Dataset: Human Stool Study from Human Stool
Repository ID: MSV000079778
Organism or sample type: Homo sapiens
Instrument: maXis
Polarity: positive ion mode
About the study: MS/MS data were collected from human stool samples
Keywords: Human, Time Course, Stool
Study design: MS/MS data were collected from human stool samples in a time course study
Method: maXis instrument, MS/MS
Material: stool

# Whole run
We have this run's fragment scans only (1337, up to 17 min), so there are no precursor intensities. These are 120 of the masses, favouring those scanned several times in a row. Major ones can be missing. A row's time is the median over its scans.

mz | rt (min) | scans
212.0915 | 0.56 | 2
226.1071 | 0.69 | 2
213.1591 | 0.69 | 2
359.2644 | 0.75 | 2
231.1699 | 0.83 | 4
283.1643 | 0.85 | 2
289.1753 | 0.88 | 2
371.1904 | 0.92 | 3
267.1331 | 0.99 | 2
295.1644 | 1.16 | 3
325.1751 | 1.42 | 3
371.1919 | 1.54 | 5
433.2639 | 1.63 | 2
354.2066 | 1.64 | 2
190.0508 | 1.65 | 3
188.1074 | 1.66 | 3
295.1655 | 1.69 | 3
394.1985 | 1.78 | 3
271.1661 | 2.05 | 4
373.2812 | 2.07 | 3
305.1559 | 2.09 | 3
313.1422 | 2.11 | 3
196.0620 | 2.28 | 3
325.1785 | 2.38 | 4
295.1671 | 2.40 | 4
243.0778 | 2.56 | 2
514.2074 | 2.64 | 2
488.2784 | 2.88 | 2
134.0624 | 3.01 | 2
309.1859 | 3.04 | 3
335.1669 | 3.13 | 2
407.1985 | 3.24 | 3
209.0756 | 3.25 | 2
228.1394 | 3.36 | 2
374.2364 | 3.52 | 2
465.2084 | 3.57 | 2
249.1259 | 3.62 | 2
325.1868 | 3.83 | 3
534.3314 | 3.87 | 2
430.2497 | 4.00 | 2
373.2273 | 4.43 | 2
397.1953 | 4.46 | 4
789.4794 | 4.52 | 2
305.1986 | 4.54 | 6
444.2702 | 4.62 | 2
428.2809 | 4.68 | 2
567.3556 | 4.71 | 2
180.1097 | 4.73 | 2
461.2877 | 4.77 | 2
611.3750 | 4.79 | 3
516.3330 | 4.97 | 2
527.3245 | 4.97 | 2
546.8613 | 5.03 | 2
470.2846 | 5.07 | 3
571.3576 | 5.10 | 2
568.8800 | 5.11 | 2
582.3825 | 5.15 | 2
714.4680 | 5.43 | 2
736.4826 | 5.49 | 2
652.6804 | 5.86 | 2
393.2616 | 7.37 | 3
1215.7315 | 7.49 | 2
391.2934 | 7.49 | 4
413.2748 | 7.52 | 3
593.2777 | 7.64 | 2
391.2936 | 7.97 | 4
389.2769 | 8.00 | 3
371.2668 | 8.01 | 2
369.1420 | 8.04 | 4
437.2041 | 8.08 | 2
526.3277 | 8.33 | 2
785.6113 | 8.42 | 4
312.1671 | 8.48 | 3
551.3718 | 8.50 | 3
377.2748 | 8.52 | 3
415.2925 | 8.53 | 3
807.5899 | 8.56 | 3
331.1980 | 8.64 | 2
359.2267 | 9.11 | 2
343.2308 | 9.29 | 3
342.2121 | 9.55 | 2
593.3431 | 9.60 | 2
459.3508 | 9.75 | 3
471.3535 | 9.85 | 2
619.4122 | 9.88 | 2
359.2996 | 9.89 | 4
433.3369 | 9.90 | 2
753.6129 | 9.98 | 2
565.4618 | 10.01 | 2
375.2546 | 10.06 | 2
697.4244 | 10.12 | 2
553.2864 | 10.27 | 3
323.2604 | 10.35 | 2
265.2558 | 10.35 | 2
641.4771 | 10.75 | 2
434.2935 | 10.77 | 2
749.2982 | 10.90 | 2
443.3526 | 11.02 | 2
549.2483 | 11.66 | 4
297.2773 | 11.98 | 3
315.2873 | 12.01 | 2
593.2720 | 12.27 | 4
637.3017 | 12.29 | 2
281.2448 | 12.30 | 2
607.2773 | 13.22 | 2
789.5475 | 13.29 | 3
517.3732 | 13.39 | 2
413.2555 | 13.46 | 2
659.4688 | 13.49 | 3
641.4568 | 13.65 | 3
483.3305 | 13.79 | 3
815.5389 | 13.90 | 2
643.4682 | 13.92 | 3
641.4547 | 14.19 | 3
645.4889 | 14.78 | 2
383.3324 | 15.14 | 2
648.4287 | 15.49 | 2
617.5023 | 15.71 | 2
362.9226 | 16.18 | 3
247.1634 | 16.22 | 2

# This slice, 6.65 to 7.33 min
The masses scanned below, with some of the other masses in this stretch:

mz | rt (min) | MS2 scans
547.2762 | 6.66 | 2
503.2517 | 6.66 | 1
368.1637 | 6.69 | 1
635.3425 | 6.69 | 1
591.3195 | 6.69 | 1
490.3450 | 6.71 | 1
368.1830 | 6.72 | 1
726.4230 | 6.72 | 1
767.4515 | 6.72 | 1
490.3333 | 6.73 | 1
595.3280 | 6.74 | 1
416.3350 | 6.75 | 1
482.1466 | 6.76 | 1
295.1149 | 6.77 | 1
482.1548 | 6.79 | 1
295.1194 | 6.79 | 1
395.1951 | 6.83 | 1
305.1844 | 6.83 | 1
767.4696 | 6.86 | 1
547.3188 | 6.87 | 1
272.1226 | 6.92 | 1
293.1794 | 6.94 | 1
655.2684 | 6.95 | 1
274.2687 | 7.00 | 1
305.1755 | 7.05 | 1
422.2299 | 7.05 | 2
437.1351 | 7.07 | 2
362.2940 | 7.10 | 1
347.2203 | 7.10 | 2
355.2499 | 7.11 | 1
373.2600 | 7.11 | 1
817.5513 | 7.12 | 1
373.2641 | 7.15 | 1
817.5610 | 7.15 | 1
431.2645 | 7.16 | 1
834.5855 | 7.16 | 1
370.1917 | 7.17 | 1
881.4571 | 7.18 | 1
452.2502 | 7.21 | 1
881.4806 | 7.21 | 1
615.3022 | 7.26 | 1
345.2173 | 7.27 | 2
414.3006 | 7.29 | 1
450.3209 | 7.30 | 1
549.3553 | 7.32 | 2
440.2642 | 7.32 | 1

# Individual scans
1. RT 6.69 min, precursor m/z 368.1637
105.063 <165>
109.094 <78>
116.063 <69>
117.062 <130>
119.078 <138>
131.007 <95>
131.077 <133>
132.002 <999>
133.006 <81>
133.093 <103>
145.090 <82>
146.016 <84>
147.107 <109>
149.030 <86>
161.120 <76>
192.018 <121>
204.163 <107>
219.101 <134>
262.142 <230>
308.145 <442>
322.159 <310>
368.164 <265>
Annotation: Mass differences fit CH2O2 to 322.159, C2H4O2 to 308.145. Ranked ion formulas (unconfirmed): C17H26N3O4S+ 0.40.

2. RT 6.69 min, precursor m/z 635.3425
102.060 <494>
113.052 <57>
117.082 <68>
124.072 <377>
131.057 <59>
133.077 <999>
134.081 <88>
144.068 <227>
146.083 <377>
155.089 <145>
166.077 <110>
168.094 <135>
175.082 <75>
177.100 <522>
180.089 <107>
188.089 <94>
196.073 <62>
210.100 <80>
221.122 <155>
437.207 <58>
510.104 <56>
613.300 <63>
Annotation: No annotation.

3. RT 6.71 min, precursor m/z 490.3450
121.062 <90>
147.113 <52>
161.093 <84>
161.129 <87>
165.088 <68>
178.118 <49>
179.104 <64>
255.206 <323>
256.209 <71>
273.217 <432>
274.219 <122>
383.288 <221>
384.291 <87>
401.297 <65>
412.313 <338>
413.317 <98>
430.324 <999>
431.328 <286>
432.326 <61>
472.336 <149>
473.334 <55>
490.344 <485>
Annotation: Mass differences fit H2O to 472.336, C2H4O2 to 430.324.

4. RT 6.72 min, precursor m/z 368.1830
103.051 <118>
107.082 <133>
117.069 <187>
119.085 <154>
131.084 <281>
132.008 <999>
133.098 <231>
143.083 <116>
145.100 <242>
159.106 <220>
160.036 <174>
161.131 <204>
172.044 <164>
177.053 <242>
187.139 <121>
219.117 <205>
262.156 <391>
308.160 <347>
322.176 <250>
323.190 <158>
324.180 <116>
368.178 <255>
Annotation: Mass differences fit CH2O2 to 322.176, C2H4O2 to 308.160.

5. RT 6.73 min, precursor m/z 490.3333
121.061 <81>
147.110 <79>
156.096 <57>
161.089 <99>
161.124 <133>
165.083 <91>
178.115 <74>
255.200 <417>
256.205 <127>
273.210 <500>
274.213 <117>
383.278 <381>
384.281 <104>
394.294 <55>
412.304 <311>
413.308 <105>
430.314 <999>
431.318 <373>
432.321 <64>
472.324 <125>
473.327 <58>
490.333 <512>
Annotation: Mass differences fit H2O to 472.324, C2H4O2 to 430.314.

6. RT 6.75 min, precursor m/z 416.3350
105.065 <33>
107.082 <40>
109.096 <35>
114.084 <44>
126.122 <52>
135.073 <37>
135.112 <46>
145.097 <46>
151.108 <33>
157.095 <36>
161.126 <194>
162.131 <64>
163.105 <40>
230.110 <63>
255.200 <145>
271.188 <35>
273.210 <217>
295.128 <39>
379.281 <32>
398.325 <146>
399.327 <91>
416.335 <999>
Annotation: Mass differences fit H2O to 398.325.

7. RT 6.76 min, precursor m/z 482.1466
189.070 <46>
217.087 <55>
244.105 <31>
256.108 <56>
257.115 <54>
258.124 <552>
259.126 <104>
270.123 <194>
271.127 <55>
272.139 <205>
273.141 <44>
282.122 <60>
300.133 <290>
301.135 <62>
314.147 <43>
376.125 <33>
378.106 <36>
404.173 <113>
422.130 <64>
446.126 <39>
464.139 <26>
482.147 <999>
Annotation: Mass differences fit C2H4O2 to 422.130. Ranked ion formulas (unconfirmed): C22H28NO9S+ 0.15.

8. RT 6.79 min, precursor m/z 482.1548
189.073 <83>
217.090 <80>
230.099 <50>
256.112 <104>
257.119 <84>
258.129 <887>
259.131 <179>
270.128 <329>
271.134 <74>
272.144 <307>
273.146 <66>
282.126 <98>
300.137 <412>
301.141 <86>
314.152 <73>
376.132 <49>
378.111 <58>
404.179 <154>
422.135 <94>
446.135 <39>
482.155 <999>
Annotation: Mass differences fit C2H4O2 to 422.135. Ranked ion formulas (unconfirmed): C24H24N3O8+ 0.24; C29H24NO6+ 0.23.

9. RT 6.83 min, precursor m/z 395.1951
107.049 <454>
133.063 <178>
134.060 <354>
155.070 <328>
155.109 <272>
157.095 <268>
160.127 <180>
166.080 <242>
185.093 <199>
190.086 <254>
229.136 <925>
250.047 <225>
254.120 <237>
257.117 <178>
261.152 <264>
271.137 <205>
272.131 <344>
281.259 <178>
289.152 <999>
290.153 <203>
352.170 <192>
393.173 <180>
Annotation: C23H27N2O4+; most likely C23H26N2O4 as [M+H]+. No structure assigned. This scan alone may not settle the call.
Annotated peaks: 107.049 C7H7O+; 133.063 C9H9O+; 134.060 C8H8NO+; 155.070 C8H11O3+; 185.093 C8H13N2O3+; 190.086 C11H12NO2+; 229.136 C14H17N2O+ loss of C9H10O3; 250.047 C15H8NO3+ loss of C8H19NO; 254.120 C16H16NO2+ loss of C7H11NO2; 257.117 C16H17O3+ loss of C7H10N2O; 289.152 C16H21N2O3+ loss of C7H6O

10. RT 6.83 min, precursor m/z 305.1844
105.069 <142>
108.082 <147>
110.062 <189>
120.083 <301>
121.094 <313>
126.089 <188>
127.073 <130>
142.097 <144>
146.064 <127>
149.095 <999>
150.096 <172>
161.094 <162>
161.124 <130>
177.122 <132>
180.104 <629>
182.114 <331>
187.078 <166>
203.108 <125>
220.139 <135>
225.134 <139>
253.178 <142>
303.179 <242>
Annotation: Fragments with one fitting formula: 110.062 C6H8NO+, 108.082 C7H10N+.

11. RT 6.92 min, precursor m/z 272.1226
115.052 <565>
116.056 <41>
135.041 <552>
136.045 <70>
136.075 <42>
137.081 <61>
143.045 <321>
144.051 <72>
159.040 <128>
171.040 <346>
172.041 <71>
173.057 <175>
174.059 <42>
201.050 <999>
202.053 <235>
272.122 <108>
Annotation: Ranked ion formulas (unconfirmed): C11H18N3O5+ 0.15.

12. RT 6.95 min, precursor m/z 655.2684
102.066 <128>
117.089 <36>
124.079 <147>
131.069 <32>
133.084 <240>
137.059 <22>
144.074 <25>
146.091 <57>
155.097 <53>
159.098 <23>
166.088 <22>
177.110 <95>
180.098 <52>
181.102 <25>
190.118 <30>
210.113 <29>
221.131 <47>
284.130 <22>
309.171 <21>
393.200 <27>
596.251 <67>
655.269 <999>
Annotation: Ion C35H38F3N2O7+; neutral C35H37F3N2O7, RDBE 17; structure open.
Annotated peaks: 117.089 C6H13O2+; 155.097 C8H12FN2+; 159.098 C9H13F2+; 180.098 C8H13F3N+; 655.269 C35H38F3N2O7+ (precursor)

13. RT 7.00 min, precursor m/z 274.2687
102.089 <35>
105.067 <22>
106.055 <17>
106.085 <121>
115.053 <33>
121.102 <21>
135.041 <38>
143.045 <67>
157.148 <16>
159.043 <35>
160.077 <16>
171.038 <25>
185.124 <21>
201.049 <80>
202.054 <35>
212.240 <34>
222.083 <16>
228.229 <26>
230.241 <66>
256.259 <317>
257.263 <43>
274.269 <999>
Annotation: Mass differences fit H2O to 256.259.

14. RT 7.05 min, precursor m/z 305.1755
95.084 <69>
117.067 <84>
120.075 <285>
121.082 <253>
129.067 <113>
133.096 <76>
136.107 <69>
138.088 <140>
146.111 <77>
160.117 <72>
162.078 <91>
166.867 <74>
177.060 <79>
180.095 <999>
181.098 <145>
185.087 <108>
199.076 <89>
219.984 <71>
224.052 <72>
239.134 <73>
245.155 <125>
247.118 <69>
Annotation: Mass differences fit C2H4O2 to 245.155.

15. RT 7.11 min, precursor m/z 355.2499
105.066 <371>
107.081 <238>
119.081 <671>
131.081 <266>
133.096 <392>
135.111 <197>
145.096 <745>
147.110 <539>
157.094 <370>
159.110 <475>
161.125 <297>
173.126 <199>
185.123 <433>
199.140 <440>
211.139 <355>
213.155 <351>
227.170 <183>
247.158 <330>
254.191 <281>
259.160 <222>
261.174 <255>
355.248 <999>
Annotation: Fragments with one fitting formula: 145.096 C6H13N2O2+.

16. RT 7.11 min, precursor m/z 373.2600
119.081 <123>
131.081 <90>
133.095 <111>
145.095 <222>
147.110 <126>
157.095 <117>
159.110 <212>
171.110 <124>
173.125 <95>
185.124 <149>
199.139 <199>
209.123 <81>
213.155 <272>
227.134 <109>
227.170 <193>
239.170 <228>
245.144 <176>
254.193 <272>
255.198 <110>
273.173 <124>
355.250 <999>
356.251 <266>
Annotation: Mass differences fit H2O to 355.250. Fragments with one fitting formula: 133.095 C5H13N2O2+.

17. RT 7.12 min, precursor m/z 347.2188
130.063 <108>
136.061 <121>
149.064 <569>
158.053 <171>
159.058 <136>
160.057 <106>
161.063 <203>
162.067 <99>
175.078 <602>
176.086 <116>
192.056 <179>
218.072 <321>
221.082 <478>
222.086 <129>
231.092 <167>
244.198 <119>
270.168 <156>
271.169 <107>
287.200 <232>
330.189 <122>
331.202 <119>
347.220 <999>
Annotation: Mass differences fit C2H4O2 to 287.200.

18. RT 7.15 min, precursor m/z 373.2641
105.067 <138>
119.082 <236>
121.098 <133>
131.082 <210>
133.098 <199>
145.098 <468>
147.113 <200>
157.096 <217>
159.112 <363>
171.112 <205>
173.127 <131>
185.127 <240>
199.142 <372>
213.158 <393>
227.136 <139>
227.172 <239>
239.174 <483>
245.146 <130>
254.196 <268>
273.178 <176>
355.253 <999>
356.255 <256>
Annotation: Mass differences fit H2O to 355.253. Ranked ion formulas (unconfirmed): C18H37N4O2S+ 0.17.

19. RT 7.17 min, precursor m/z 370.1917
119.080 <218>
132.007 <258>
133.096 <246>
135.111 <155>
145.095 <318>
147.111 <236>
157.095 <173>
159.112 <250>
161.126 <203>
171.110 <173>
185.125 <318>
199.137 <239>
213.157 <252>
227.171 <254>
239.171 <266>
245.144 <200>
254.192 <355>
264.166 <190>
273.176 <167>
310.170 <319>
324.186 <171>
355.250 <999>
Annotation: Mass differences fit CH2O2 to 324.186, C2H4O2 to 310.170. Fragments with one fitting formula: 135.111 C5H15N2O2+, 133.096 C5H13N2O2+.

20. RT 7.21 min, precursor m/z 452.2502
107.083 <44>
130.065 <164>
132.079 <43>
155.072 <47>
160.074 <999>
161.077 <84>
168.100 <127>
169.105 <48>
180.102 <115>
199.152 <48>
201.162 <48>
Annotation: Best ion formula, uncertain: C26H34N3O4+.
Annotated peaks: 107.083 C3H11N2O2+; 130.065 C9H8N+; 155.072 C8H11O3+; 160.074 C10H10NO+; 168.100 C9H14NO2+; 180.102 C10H14NO2+

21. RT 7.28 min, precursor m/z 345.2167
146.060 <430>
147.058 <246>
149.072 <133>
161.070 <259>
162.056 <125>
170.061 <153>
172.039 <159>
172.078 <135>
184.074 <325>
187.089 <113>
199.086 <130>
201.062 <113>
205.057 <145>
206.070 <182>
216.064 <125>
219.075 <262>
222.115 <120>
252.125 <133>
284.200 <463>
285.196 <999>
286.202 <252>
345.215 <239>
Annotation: Mass differences fit C2H4O2 to 285.196. Ranked ion formulas (unconfirmed): C20H29N2O3+ 0.84. Top candidate: [M+H]+ of C20H28N2O3. Assuming C20H29N2O3+: assigned product ions: 285.196 C18H25N2O+, 284.200 C19H26NO+, 222.115 C12H16NO3+, 219.075 C11H11N2O3+, 216.064 C12H10NO3+, 199.086 C12H11N2O+, 172.039 C10H6NO2+, 170.061 C11H8NO+, 162.056 C9H8NO2+, 161.070 C9H9N2O+, 149.072 C8H9N2O+, 146.060 C9H8NO+.

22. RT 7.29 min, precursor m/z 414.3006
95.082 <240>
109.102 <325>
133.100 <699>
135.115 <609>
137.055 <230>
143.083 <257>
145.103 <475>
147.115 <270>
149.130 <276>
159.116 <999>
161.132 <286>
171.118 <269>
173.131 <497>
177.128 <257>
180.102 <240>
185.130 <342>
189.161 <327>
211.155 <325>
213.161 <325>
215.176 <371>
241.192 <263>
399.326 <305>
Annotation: Best ion formula, uncertain: C26H40NO3+. Possibly formed in the source.

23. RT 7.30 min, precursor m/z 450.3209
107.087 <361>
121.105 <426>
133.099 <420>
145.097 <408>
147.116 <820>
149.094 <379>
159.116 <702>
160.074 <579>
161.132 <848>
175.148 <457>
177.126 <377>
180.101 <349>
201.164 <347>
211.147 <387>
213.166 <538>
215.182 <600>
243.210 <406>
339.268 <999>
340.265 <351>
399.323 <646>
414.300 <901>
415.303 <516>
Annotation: Glycoursodeoxycholic acid, CC(CCC(=O)NCC(=O)O)C1CCC2C3C(O)CC4CC(O)CCC4(C)C3CCC12C or a close isomer (C26H43NO5, [M+H]+). Class: Steroids and steroid derivatives.
Candidates for C26H43NO5 [M+H]+, with the chance of each: Glycoursodeoxycholic acid, CC(CCC(=O)NCC(=O)O)C1CCC2C3C(O)CC4CC(O)CCC4(C)C3CCC12C (20%); glycodeoxycholic acid, CC(CCC(=O)NCC(=O)O)C1CCC2C3CCC4CC(O)CCC4(C)C3CC(O)C12C (6%); Glycohyodeoxycholic acid, CC(CCC(=O)NCC(=O)O)C1CCC2C3CC(O)C4CC(O)CCC4(C)C3CCC12C (6%); not listed (68%)
Annotated peaks: 107.087 C8H11+; 133.099 C10H13+; 147.116 C11H15+; 159.116 C12H15+; 161.132 C12H17+; 175.148 C13H19+; 177.126 C12H17O+; 180.101 C10H14NO2+; 201.164 C15H21+; 211.147 C16H19+; 213.166 C16H21+; 215.182 C16H23+; 243.210 C18H27+; 339.268 C24H35O+; 340.265 C23H34NO+; 414.300 C26H40NO3+ loss of 2 H2O

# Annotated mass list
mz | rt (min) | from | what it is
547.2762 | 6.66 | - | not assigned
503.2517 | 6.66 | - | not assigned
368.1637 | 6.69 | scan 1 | not assigned
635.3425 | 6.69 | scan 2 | not assigned
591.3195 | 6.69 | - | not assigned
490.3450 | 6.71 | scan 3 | not assigned
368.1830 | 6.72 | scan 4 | not assigned
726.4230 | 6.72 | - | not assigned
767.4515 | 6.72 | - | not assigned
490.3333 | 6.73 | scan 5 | not assigned
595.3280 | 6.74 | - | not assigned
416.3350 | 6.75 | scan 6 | not assigned
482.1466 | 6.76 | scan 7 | not assigned
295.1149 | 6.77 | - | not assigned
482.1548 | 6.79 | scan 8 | not assigned
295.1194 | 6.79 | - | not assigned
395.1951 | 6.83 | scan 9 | probably C23H26N2O4 [M+H]+
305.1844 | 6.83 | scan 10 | not assigned
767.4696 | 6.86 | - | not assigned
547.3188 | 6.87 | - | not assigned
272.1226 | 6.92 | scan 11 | not assigned
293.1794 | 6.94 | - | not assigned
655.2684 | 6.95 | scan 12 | C35H38F3N2O7+
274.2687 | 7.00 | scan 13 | not assigned
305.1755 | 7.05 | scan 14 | not assigned
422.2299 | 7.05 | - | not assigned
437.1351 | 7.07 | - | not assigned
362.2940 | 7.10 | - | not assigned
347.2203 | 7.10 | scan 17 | not assigned
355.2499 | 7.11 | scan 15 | not assigned
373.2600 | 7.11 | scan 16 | not assigned
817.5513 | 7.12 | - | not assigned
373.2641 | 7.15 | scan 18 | not assigned
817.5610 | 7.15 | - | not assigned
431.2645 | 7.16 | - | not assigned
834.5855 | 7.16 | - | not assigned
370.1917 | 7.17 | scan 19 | not assigned
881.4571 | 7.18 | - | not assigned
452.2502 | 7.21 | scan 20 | tentatively C26H34N3O4+
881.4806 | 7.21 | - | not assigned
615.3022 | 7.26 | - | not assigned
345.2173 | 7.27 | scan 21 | not assigned
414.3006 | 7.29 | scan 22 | tentatively C26H40NO3+
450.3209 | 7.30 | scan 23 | Glycoursodeoxycholic acid or an isomer, C26H43NO5 [M+H]+
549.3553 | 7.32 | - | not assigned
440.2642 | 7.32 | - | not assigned